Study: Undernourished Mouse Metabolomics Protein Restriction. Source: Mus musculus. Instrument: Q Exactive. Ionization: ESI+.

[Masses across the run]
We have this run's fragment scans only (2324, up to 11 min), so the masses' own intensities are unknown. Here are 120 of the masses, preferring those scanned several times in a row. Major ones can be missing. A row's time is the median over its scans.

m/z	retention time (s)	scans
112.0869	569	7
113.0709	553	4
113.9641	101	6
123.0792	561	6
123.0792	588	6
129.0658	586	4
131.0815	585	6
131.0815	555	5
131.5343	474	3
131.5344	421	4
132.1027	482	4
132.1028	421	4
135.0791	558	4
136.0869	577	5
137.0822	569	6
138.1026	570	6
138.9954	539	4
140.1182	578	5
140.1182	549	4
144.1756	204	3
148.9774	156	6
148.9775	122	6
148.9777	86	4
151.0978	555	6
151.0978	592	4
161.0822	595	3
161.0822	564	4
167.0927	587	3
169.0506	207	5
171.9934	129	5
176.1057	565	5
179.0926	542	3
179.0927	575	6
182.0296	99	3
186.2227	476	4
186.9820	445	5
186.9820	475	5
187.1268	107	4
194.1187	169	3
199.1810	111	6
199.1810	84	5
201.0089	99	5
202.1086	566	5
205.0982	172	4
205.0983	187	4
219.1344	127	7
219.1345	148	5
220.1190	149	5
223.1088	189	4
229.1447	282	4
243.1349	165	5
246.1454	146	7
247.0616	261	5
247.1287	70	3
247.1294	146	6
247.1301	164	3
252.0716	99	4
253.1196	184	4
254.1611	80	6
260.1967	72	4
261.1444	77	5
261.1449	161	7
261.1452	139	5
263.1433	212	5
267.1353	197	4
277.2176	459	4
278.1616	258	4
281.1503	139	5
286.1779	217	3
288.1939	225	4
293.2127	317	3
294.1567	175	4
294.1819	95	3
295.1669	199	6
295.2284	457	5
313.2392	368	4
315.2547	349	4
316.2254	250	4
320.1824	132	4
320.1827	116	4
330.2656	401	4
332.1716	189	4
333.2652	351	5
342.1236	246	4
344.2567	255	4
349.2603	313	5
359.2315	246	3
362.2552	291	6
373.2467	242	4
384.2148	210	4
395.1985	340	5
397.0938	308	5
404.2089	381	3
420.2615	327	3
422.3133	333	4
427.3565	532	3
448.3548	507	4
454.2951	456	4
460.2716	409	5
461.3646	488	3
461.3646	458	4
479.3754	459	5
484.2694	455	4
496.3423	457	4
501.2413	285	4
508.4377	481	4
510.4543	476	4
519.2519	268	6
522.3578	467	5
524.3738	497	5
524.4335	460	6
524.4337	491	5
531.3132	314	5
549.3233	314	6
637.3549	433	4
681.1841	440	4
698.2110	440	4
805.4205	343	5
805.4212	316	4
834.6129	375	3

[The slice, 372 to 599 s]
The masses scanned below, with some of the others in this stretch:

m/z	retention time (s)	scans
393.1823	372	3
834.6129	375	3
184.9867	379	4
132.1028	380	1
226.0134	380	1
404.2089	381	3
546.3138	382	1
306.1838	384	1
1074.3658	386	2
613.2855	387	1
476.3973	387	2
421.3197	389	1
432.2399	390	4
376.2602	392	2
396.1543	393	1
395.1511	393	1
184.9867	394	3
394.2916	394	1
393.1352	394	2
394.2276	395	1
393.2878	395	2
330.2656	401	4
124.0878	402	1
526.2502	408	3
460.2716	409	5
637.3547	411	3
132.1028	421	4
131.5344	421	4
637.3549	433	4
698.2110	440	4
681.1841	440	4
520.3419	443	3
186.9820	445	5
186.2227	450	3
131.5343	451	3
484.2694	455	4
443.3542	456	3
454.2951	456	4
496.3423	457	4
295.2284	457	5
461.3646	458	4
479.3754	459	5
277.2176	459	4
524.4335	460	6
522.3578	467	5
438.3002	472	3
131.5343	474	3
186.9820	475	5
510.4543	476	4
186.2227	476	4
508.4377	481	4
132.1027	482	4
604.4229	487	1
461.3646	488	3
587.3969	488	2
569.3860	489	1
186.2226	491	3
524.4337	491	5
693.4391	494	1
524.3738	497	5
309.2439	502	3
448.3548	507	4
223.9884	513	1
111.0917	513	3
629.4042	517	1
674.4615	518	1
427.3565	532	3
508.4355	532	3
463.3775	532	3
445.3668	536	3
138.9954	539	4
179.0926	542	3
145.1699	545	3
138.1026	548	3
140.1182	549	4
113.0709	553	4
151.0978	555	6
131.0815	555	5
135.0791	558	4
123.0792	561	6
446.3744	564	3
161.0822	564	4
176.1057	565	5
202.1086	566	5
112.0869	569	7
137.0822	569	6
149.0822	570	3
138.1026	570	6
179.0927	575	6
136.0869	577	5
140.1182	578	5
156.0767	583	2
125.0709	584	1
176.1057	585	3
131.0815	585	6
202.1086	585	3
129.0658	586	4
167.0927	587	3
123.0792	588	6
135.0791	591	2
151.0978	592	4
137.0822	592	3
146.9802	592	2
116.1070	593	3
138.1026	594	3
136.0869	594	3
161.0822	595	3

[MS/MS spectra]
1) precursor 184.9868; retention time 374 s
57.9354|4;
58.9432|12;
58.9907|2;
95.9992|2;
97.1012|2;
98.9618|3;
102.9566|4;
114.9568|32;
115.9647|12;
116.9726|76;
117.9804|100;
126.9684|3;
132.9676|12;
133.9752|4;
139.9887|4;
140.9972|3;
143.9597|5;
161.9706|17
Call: Likely inorganic or metal-containing ion. Estimated probability 0.80.

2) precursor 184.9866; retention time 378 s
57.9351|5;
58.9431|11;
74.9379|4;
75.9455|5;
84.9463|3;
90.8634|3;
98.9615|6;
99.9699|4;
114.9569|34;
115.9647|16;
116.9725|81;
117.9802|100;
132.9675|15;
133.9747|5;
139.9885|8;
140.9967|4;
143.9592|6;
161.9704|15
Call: Likely inorganic or metal-containing ion. Estimated probability 0.80.

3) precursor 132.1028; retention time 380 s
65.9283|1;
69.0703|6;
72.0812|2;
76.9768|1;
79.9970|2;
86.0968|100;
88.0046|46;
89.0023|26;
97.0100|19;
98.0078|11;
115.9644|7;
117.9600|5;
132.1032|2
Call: Ion C6H14NO2+, likely [M+H]+ of C6H13NO2; structure open. Some main peaks are unassigned, so the spectrum may be mixed.

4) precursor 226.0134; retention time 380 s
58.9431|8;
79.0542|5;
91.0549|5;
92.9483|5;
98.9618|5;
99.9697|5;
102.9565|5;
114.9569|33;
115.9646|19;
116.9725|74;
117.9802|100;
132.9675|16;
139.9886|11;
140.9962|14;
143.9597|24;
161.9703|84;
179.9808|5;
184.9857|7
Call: Likely inorganic or metal-containing ion. Estimated probability 0.80.

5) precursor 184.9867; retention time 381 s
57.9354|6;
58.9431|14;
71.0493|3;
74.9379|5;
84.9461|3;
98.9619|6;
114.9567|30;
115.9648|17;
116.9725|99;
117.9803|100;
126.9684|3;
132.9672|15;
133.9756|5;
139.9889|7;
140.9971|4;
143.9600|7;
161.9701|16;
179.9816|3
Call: Likely inorganic or metal-containing ion. Estimated probability 0.80.

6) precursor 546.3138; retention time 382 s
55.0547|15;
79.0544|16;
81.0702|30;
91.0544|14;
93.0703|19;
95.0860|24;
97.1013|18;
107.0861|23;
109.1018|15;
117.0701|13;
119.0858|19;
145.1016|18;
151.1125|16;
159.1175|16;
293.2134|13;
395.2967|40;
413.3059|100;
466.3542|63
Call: Ion formula C27H48NO8S+; adduct and structure open. Estimated probability 0.97. Class: Steroids and steroid derivatives.
Peak assignments:
  466.3542 C27H48NO5+ (loss of SO3)
  293.2134 C18H29O3+
  159.1175 C12H15+
  151.1125 C10H15O+
  145.1016 C11H13+
  119.0858 C9H11+
  117.0701 C9H9+
  109.1018 C8H13+
  107.0861 C8H11+
  97.1013 C7H13+
  95.0860 C7H11+
  93.0703 C7H9+
  91.0544 C7H7+
  81.0702 C6H9+
  79.0544 C6H7+
  55.0547 C4H7+

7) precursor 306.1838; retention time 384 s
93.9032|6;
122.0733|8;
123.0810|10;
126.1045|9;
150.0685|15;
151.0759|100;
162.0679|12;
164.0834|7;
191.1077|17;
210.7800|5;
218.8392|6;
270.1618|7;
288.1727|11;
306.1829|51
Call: Precursor loses H2O to 288.1727. Formula candidates: C16H24N3O3+, score 0.55. Top candidate: [M+H]+ of C16H23N3O3. Under C16H24N3O3+: assigned product ions: 288.1727 C16H22N3O2+, 270.1618 C16H20N3O+, 191.1077 C12H15O2+, 164.0834 C8H10N3O+, 151.0759 C9H11O2+, 123.0810 C8H11O+.

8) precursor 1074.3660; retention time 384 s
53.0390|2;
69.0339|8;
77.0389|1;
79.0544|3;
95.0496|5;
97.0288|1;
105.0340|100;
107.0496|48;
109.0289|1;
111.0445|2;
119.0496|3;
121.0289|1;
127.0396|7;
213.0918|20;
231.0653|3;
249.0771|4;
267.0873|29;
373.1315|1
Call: Small ions: 127.0396 C6H7O3+, 107.0496 C7H7O+, 95.0496 C6H7O+, 69.0339 C4H5O+.

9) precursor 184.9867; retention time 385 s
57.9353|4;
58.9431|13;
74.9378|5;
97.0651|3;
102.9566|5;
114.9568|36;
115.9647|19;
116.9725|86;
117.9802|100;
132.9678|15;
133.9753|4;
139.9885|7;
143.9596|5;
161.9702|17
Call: Likely inorganic or metal-containing ion. Estimated probability 0.80.

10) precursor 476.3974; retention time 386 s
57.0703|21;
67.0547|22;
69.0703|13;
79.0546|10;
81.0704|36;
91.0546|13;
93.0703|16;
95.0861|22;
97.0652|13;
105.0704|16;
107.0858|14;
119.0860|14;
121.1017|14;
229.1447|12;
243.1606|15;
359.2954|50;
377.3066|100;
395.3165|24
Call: Ion C26H54NO6+, likely [M+NH4]+ of C26H50O6; structure open. Estimated probability 0.88.
Peak assignments:
  395.3165 C24H43O4+
  377.3066 C24H41O3+
  359.2954 C24H39O2+
  243.1606 C13H23O4+
  229.1447 C12H21O4+
  121.1017 C9H13+
  119.0860 C9H11+
  107.0858 C8H11+
  105.0704 C8H9+
  97.0652 C6H9O+
  95.0861 C7H11+
  93.0703 C7H9+
  91.0546 C7H7+
  81.0704 C6H9+
  79.0546 C6H7+
  69.0703 C5H9+
  67.0547 C5H7+
  57.0703 C4H9+

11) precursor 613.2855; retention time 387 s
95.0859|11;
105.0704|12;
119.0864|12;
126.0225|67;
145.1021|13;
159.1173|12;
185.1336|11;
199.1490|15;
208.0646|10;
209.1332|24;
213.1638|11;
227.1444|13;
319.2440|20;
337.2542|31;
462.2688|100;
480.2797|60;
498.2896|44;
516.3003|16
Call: Ion formula C26H49N2O10S2+; adduct and structure open. Estimated probability 0.97. Class: Steroids and steroid derivatives.
Peak assignments:
  516.3003 C26H46NO7S+ (loss of H3NO3S)
  227.1444 C16H19O+
  213.1638 C16H21+
  208.0646 C7H14NO4S+
  199.1490 C15H19+
  185.1336 C14H17+
  159.1173 C12H15+
  145.1021 C11H13+
  126.0225 C2H8NO3S+
  119.0864 C9H11+
  105.0704 C8H9+
  95.0859 C7H11+

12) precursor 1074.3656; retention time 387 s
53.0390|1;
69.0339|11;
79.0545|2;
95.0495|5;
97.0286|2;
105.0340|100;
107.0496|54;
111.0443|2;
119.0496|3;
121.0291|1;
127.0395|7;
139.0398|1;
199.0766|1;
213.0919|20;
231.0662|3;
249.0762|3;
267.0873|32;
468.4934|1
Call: Small ions: 127.0395 C6H7O3+, 107.0496 C7H7O+, 69.0339 C4H5O+.

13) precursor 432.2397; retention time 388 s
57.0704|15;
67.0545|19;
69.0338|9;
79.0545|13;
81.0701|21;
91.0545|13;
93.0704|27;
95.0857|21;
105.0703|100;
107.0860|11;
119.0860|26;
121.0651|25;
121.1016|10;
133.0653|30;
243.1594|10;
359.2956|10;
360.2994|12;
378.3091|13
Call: Tentative composition C24H34NO6+. Estimated probability 0.54.
Peak assignments:
  243.1594 C13H23O4+ (loss of C11H11NO2)
  133.0653 C9H9O+
  121.1016 C9H13+
  121.0651 C8H9O+
  119.0860 C9H11+
  107.0860 C8H11+
  105.0703 C8H9+
  95.0857 C7H11+
  93.0704 C7H9+
  91.0545 C7H7+
  81.0701 C6H9+
  79.0545 C6H7+
  69.0338 C4H5O+
  67.0545 C5H7+
  57.0704 C4H9+

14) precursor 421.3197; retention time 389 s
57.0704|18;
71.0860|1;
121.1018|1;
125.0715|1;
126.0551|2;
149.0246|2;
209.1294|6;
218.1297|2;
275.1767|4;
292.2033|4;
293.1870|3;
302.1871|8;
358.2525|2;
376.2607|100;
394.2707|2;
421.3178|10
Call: Tentative composition C23H41N4O3+. Estimated probability 0.67.
Peak assignments:
  421.3178 C23H41N4O3+ (precursor)
  376.2607 C21H34N3O3+ (loss of C2H7N)
  275.1767 C16H23N2O2+ (loss of C7H18N2O)
  209.1294 C11H17N2O2+
  57.0704 C4H9+

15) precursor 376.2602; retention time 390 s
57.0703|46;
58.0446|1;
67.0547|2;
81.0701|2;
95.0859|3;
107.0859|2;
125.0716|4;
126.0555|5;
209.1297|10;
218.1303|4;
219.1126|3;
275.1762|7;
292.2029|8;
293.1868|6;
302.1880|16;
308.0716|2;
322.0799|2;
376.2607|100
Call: [M+H]+ of C21H33N3O3, probably CC(C)(C)C(=O)Nc1cc(NC(=O)C(C)(C)C)cc(NC(=O)C(C)(C)C)c1. Estimated probability 0.74. Class: Benzene and substituted derivatives.
Candidates for C21H33N3O3 [M+H]+, with the chance of each:
  CC(C)(C)C(=O)Nc1cc(NC(=O)C(C)(C)C)cc(NC(=O)C(C)(C)C)c1 0.74
  other 0.26
Peak assignments:
  376.2607 C21H34N3O3+ (precursor)
  302.1880 C17H24N3O2+ (loss of C4H10O)
  293.1868 C16H25N2O3+ (loss of C5H9N)
  292.2029 C16H26N3O2+ (loss of C5H8O)
  275.1762 C16H23N2O2+ (loss of C5H11NO)
  218.1303 C12H16N3O+ (loss of C9H18O2)
  209.1297 C11H17N2O2+ (loss of C10H17NO)
  126.0555 C6H8NO2+
  125.0716 C6H9N2O+
  107.0859 C8H11+
  95.0859 C7H11+
  81.0701 C6H9+
  67.0547 C5H7+
  57.0703 C4H9+

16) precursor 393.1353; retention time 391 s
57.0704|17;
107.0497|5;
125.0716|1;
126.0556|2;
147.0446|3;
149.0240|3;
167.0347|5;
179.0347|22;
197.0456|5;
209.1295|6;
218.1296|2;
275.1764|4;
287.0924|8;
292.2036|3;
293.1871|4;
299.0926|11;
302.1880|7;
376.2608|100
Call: Ion formula C23H21O6+; adduct and structure open. Some main peaks are unassigned, so the spectrum may be mixed.

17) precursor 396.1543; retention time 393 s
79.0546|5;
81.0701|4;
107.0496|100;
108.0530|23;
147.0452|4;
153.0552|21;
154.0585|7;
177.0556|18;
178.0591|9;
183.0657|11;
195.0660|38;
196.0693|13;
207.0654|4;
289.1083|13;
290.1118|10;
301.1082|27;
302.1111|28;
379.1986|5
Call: Small ions: 153.0552 C8H9O3+, 107.0496 C7H7O+.

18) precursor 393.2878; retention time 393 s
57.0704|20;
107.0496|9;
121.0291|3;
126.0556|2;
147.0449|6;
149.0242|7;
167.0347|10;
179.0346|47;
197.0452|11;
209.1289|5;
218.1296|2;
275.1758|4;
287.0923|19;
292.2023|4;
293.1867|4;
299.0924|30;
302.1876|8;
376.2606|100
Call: Comes out with scan 15, and together they fit one molecule, C21H33N3O3, as [M+H]+ there and [M+NH4]+ here. [M+NH4]+ of C21H33N3O3, probably CC(C)(C)C(=O)Nc1cc(NC(=O)C(C)(C)C)cc(NC(=O)C(C)(C)C)c1. Estimated probability 0.75.
Candidates for C21H33N3O3 [M+NH4]+, with the chance of each:
  CC(C)(C)C(=O)Nc1cc(NC(=O)C(C)(C)C)cc(NC(=O)C(C)(C)C)c1 0.75
  other 0.25
Peak assignments:
  376.2606 C21H34N3O3+ (loss of NH3)
  293.1867 C16H25N2O3+ (loss of C5H12N2)
  292.2023 C16H26N3O2+ (loss of C5H11NO)
  275.1758 C16H23N2O2+ (loss of C5H14N2O)
  209.1289 C11H17N2O2+ (loss of C10H20N2O)
  149.0242 C8H5O3+
  147.0449 C9H7O2+
  107.0496 C7H7O+
  57.0704 C4H9+

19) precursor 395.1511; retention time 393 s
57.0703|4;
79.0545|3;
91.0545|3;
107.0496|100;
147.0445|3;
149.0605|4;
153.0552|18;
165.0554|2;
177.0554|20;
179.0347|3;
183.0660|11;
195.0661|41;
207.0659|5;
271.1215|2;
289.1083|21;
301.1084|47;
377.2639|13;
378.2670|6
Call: [M+H]+ of C23H22O6; best candidate, uncertain: COc1cc(O)c(Cc2ccccc2O)c(O)c1C(=O)CCc1ccc(O)cc1. Estimated probability 0.60. Class: Diarylheptanoids.
Candidates for C23H22O6 [M+H]+, with the chance of each:
  COc1cc(O)c(Cc2ccccc2O)c(O)c1C(=O)CCc1ccc(O)cc1 0.60
  other 0.40
Peak assignments:
  301.1084 C17H17O5+ (loss of C6H6O)
  289.1083 C16H17O5+ (loss of C7H6O)
  207.0659 C11H11O4+ (loss of C12H12O2)
  195.0661 C10H11O4+
  183.0660 C9H11O4+
  177.0554 C10H9O3+
  153.0552 C8H9O3+
  149.0605 C9H9O2+
  107.0496 C7H7O+

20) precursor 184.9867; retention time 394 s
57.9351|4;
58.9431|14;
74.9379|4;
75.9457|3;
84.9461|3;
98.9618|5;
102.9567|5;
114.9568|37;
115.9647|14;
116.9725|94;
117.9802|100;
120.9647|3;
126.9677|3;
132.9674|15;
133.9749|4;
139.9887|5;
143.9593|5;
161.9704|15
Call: Likely inorganic or metal-containing ion. Estimated probability 0.80.

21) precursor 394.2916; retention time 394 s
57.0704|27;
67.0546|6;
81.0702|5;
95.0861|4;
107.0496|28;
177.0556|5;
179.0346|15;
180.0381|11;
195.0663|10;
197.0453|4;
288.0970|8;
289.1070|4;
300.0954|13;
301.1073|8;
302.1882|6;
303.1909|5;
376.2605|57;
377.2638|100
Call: Tentative composition C21H37N4O3+. The selected precursor is its M+1 isotope peak.

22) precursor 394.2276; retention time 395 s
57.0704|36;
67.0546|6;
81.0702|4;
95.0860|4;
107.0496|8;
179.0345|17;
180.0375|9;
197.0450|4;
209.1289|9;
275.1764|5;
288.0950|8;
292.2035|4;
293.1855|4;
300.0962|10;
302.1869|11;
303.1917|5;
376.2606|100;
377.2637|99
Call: Small ions: 107.0496 C7H7O+, 67.0546 C5H7+, 57.0704 C4H9+.

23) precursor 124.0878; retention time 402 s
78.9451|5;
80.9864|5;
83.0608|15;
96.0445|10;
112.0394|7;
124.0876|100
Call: Tentative composition C6H10N3+.

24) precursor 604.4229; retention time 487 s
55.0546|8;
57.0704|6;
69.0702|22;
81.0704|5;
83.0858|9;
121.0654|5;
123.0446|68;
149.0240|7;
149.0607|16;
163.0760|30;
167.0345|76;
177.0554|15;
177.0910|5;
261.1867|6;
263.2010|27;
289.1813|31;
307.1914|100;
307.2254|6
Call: Tentatively Integracin B, CCCC(O)CCCCCCCc1cc(O)cc(O)c1C(=O)OC(CCC)CCCCCCCc1cc(O)cc(O)c1 or a related isomer (C35H54O7, [M+NH4]+). Estimated probability 0.65. Class: Benzene and substituted derivatives.
Peak assignments:
  307.1914 C18H27O4+
  289.1813 C18H25O3+
  263.2010 C17H27O2+
  261.1867 C17H25O2+
  177.0910 C11H13O2+
  177.0554 C10H9O3+
  167.0345 C8H7O4+
  163.0760 C10H11O2+
  149.0607 C9H9O2+
  149.0240 C8H5O3+
  123.0446 C7H7O2+
  121.0654 C8H9O+
  83.0858 C6H11+
  81.0704 C6H9+
  69.0702 C5H9+
  57.0704 C4H9+
  55.0546 C4H7+

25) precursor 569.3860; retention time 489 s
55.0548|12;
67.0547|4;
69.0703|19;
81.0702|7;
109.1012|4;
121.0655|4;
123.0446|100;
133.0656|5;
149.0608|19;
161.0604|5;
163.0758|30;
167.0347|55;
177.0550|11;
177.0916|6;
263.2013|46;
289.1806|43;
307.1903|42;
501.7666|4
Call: Comes out with scan 24, and together they fit one molecule, C35H54O7, as [M+NH4]+ there and [M+H-H2O]+ here. Going by this scan only: Tentatively integracin C, CCCC=CCCCCCCc1cc(O)cc(O)c1C(=O)OC(CCC)CCCCCCCc1cc(O)cc(O)c1 or a related isomer (C35H52O6, [M+H]+). Estimated probability 0.58. Class: Benzene and substituted derivatives.
Peak assignments:
  307.1903 C18H27O4+
  289.1806 C18H25O3+
  263.2013 C17H27O2+
  177.0916 C11H13O2+
  177.0550 C10H9O3+
  167.0347 C8H7O4+
  163.0758 C10H11O2+
  161.0604 C10H9O2+
  149.0608 C9H9O2+
  133.0656 C9H9O+
  123.0446 C7H7O2+
  121.0655 C8H9O+
  109.1012 C8H13+
  81.0702 C6H9+
  69.0703 C5H9+
  67.0547 C5H7+
  55.0548 C4H7+

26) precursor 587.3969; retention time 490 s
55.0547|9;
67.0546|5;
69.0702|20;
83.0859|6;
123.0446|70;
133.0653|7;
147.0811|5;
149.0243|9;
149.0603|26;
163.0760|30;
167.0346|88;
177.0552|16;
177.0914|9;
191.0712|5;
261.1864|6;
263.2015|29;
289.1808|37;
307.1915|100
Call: Appears at about the same time as scan 24, and the two masses fit one molecule, C35H54O7, as [M+NH4]+ there and [M+H]+ here. Tentatively Integracin B, CCCC(O)CCCCCCCc1cc(O)cc(O)c1C(=O)OC(CCC)CCCCCCCc1cc(O)cc(O)c1 or a related isomer (C35H54O7, [M+H]+). Estimated probability 0.60. Class: Benzene and substituted derivatives.
Peak assignments:
  307.1915 C18H27O4+
  289.1808 C18H25O3+
  263.2015 C17H27O2+
  261.1864 C17H25O2+
  191.0712 C11H11O3+
  177.0914 C11H13O2+
  177.0552 C10H9O3+
  167.0346 C8H7O4+
  163.0760 C10H11O2+
  149.0603 C9H9O2+
  149.0243 C8H5O3+
  147.0811 C10H11O+
  133.0653 C9H9O+
  123.0446 C7H7O2+
  83.0859 C6H11+
  69.0702 C5H9+
  67.0546 C5H7+
  55.0547 C4H7+

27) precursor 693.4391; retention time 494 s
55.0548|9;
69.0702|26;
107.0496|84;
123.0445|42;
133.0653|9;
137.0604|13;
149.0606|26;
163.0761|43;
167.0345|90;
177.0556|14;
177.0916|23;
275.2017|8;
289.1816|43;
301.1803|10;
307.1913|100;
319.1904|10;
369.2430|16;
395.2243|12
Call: Tentative composition C42H61O8+. Estimated probability 0.80.
Peak assignments:
  395.2243 C25H31O4+
  369.2430 C24H33O3+
  319.1904 C19H27O4+
  307.1913 C18H27O4+
  301.1803 C19H25O3+
  289.1816 C18H25O3+
  275.2017 C18H27O2+
  177.0916 C11H13O2+
  177.0556 C10H9O3+
  167.0345 C8H7O4+
  163.0761 C10H11O2+
  149.0606 C9H9O2+
  137.0604 C8H9O2+
  133.0653 C9H9O+
  123.0445 C7H7O2+
  107.0496 C7H7O+
  69.0702 C5H9+
  55.0548 C4H7+

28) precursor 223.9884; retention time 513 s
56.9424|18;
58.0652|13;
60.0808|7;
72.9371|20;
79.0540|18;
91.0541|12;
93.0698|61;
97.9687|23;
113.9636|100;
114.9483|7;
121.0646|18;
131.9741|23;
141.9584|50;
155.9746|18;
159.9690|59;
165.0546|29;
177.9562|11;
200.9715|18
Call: Likely inorganic or metal-containing ion. Estimated probability 0.80.

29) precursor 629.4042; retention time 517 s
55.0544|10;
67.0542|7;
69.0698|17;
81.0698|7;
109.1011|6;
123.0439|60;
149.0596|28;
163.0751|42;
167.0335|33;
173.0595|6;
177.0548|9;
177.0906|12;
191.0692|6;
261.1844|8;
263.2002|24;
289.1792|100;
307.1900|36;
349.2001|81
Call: Tentative composition C35H58NaO8+. Another ion of the same compound would help confirm this. Estimated probability 0.82.
Peak assignments:
  349.2001 C18H30NaO5+
  307.1900 C16H28NaO4+
  289.1792 C16H26NaO3+
  263.2002 C15H28NaO2+
  261.1844 C15H26NaO2+
  191.0692 C9H12NaO3+
  177.0548 C10H9O3+
  173.0595 C11H9O2+
  163.0751 C10H11O2+
  149.0596 C9H9O2+
  123.0439 C7H7O2+
  109.1011 C8H13+
  81.0698 C6H9+
  69.0698 C5H9+
  67.0542 C5H7+
  55.0544 C4H7+

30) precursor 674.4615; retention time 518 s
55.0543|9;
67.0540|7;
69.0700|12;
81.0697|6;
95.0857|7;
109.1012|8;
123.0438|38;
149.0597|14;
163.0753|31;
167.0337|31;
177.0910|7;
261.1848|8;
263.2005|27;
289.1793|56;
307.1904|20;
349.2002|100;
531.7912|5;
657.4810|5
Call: Small ions: 109.1012 C8H13+, 95.0857 C7H11+, 81.0697 C6H9+, 69.0700 C5H9+, 67.0540 C5H7+, 55.0543 C4H7+.

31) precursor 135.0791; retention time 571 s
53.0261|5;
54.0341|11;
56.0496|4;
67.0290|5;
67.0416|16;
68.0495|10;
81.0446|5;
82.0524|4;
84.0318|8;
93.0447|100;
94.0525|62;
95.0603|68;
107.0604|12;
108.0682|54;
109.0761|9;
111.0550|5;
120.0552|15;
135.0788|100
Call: Precursor loses HCN to 108.0682. Small ions: 107.0604 C6H7N2+, 95.0603 C5H7N2+, 93.0447 C5H5N2+, 81.0446 C4H5N2+, 68.0495 C4H6N+.

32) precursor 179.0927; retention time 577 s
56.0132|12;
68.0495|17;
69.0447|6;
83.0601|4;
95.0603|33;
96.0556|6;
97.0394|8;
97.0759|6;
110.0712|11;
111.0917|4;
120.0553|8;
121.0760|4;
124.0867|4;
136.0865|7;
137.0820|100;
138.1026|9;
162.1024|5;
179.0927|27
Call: Ion C8H11N4O+, likely [M+H]+ of C8H10N4O; structure open. Estimated probability 0.87. Class: Azoles.
Candidates for C8H10N4O [M+H]+, with the chance of each:
  5-methyl-3-[(4-methylpyrazol-1-yl)methyl]-1,2,4-oxadiazole, Cc1cnn(Cc2noc(C)n2)c1 0.11
  5-methyl-3-[(5-methylpyrazol-1-yl)methyl]-1,2,4-oxadiazole, Cc1nc(Cn2nccc2C)no1 0.05
  5-methyl-3-[(3-methylpyrazol-1-yl)methyl]-1,2,4-oxadiazole, Cc1ccn(Cc2noc(C)n2)n1 0.04
  other 0.80
Peak assignments:
  179.0927 C8H11N4O+ (precursor)
  137.0820 C6H9N4+ (loss of C2H2O)
  136.0865 C7H10N3+ (loss of HNCO)
  121.0760 C7H9N2+ (loss of CH2N2O)
  120.0553 C6H6N3+ (loss of C2H5NO)
  111.0917 C6H11N2+ (loss of C2N2O)
  110.0712 C5H8N3+ (loss of C3H3NO)
  97.0759 C5H9N2+ (loss of C3H2N2O)
  97.0394 C4H5N2O+ (loss of C4H6N2)
  96.0556 C4H6N3+ (loss of C4H5NO)
  95.0603 C5H7N2+ (loss of C3H4N2O)
  83.0601 C4H7N2+ (loss of C4H4N2O)
  69.0447 C3H5N2+ (loss of C5H6N2O)
  68.0495 C4H6N+ (loss of C4H5N3O)
  56.0132 C2H2NO+ (loss of C6H9N3)

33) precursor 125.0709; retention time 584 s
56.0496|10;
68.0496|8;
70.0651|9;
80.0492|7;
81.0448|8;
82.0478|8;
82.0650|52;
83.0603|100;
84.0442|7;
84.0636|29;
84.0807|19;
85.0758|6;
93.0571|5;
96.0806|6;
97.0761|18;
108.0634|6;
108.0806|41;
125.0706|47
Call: Ion C6H9N2O+, likely [M+H]+ of C6H8N2O; structure open. Estimated probability 0.87.
Peak assignments:
  125.0706 C6H9N2O+ (precursor)
  97.0761 C5H9N2+ (loss of CO)
  84.0442 C4H6NO+ (loss of C2H3N)
  83.0603 C4H7N2+ (loss of C2H2O)
  82.0650 C5H8N+ (loss of HNCO)
  81.0448 C4H5N2+ (loss of C2H4O)
  80.0492 C5H6N+ (loss of CH3NO)
  70.0651 C4H8N+ (loss of C2HNO)
  68.0496 C4H6N+ (loss of C2H3NO)
  56.0496 C3H6N+ (loss of C3H3NO)

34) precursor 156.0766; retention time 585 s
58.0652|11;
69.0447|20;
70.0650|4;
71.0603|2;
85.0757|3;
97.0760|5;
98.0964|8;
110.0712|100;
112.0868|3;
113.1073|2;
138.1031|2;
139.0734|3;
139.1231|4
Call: [M+H]+ of C6H9N3O2; best candidate, uncertain: histidine, NC(Cc1c[nH]cn1)C(=O)O. Estimated probability 0.58.
Candidates for C6H9N3O2 [M+H]+, with the chance of each:
  histidine, NC(Cc1c[nH]cn1)C(=O)O 0.58
  other 0.42
Peak assignments:
  110.0712 C5H8N3+ (loss of CH2O2)
  97.0760 C5H9N2+ (loss of CHNO2)
  69.0447 C3H5N2+ (loss of C3H5NO2)
  58.0652 C3H8N+ (loss of C3H2N2O2)

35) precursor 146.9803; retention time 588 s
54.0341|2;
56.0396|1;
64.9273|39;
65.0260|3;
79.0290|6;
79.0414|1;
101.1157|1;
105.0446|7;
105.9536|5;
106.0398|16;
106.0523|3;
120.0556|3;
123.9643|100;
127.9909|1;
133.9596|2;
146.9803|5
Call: Probably not a sample metabolite as such: magnesium adduct ion, MgC2H4N2O2Cl+. Estimated probability 0.69.

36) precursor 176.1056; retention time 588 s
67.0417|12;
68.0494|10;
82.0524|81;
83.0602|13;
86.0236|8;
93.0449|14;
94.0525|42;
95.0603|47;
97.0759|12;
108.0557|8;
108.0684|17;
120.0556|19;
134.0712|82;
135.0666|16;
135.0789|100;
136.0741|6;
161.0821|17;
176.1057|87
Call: Small ions: 134.0712 C7H8N3+, 120.0556 C6H6N3+, 108.0557 C5H6N3+, 68.0494 C4H6N+.

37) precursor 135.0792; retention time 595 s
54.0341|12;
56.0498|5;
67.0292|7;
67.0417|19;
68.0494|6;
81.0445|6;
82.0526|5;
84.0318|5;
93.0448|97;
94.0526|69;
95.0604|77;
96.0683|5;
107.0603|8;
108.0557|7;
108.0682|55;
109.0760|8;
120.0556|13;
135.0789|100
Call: Precursor loses HCN to 108.0682. Small ions: 120.0556 C6H6N3+, 108.0557 C5H6N3+, 107.0603 C6H7N2+, 95.0604 C5H7N2+, 93.0448 C5H5N2+, 81.0445 C4H5N2+, 68.0494 C4H6N+, 67.0292 C3H3N2+.

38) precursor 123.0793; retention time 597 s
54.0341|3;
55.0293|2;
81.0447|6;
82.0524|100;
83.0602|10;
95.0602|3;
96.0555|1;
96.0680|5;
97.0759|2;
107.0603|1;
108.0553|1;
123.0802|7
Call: Small ions: 83.0602 C4H7N2+, 81.0447 C4H5N2+.

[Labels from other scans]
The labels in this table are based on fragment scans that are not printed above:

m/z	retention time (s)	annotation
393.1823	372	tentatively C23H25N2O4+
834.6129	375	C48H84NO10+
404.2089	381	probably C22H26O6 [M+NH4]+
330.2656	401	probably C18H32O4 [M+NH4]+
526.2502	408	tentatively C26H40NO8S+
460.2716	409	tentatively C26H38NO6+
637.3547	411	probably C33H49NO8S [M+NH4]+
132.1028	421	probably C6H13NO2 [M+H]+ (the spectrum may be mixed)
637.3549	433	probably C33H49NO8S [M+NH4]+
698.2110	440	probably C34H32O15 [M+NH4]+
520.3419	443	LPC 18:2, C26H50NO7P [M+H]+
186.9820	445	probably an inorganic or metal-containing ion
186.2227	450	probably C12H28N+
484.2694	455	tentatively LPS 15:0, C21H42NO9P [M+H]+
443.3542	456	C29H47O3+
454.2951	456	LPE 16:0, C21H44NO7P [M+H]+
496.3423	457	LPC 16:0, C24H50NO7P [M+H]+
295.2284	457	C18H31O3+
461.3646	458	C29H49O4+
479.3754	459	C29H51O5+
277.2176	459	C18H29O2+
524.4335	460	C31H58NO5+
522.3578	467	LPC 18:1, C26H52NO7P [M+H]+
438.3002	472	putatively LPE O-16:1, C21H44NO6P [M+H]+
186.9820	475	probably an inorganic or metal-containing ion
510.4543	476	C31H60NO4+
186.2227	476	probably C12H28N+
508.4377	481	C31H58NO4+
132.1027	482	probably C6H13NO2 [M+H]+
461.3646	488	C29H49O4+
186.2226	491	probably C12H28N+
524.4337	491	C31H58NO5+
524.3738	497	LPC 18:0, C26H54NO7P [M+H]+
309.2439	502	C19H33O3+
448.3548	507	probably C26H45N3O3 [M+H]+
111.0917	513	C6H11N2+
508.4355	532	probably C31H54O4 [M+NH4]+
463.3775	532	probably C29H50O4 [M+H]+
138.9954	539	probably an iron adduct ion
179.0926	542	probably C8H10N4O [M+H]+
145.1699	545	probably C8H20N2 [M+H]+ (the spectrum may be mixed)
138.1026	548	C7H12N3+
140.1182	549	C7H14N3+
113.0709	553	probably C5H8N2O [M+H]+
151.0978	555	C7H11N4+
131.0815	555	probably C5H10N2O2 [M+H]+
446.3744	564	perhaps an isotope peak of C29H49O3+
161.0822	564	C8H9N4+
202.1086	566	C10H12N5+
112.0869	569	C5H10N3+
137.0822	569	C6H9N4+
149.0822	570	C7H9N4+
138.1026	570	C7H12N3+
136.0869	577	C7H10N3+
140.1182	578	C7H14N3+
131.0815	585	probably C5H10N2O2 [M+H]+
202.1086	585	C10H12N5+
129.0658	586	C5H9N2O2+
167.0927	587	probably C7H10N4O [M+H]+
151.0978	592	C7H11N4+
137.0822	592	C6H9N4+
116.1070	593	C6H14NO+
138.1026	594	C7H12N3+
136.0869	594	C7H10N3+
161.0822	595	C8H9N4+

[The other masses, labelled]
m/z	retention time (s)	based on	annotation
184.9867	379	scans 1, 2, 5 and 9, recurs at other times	probably an inorganic or metal-containing ion (perhaps background, or a peak's tail)
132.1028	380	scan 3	probably C6H13NO2 [M+H]+ (the spectrum may be mixed)
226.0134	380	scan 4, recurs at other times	probably an inorganic or metal-containing ion (perhaps background, or a peak's tail)
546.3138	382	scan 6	C27H48NO8S+
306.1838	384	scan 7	not assigned
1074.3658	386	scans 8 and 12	not assigned
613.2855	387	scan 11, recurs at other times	C26H49N2O10S2+ (perhaps background, or a peak's tail)
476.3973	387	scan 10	probably C26H50O6 [M+NH4]+
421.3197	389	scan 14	tentatively C23H41N4O3+
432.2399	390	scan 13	tentatively C24H34NO6+
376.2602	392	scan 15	likely CC(C)(C)C(=O)Nc1cc(NC(=O)C(C)(C)C)cc(NC(=O)C(C)(C)C)c1, C21H33N3O3 [M+H]+, usually a lab contaminant
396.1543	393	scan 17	not assigned
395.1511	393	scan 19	tentatively COc1cc(O)c(Cc2ccccc2O)c(O)c1C(=O)CCc1ccc(O)cc1, C23H22O6 [M+H]+
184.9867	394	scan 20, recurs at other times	probably an inorganic or metal-containing ion (perhaps background, or a peak's tail)
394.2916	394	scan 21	perhaps an isotope peak of C21H37N4O3+
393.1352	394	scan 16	probably C23H21O6+ (the spectrum may be mixed)
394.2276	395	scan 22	not assigned
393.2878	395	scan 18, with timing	probably [M+NH4]+ of the molecule that gives 376.2602 (C21H33N3O3), usually a lab contaminant
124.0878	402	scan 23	tentatively C6H10N3+
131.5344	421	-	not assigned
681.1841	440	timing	probably [M+H]+ of the molecule that gives 698.2110 (C34H32O15)
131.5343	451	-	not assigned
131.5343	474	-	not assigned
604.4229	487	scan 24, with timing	probably [M+NH4]+ of the molecule that gives 587.3969 (tentatively Integracin B or an isomer)
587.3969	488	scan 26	tentatively Integracin B or an isomer, C35H54O7 [M+H]+
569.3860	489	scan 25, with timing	tentatively integracin C or an isomer, C35H52O6 [M+H]+, though it may just be [M+H-H2O]+ of the molecule that gives 587.3969 (tentatively Integracin B or an isomer)
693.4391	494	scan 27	tentatively C42H61O8+
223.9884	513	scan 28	probably an inorganic or metal-containing ion
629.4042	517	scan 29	tentatively C35H58NaO8+
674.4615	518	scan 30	not assigned
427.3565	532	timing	probably [M+H-2H2O]+ of the molecule that gives 463.3775 (C29H50O4)
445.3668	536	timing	probably [M+H-H2O]+ of the molecule that gives 463.3775 (C29H50O4)
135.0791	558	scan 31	not assigned
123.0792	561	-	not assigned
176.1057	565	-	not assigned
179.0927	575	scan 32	probably C8H10N4O [M+H]+
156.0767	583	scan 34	tentatively histidine, C6H9N3O2 [M+H]+
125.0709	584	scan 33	probably C6H8N2O [M+H]+
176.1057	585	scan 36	not assigned
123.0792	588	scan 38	not assigned
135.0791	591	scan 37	not assigned
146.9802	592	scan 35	probably a magnesium adduct ion

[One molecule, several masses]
- At 392 s, 2 masses probably come from one molecule, likely CC(C)(C)C(=O)Nc1cc(NC(=O)C(C)(C)C)cc(NC(=O)C(C)(C)C)c1 (C21H33N3O3), usually a lab contaminant: 376.2602 [M+H]+ and 393.2878 [M+NH4]+.
- At 440 s, 2 masses probably come from one molecule, C34H32O15: 698.2110 [M+NH4]+ and 681.1841 [M+H]+.
- At 488 s, 2 masses probably come from one molecule, tentatively Integracin B or an isomer (C35H54O7): 587.3969 [M+H]+ and 604.4229 [M+NH4]+.
- At 532 s, 3 masses probably come from one molecule, C29H50O4: 463.3775 [M+H]+, 445.3668 [M+H-H2O]+ and 427.3565 [M+H-2H2O]+.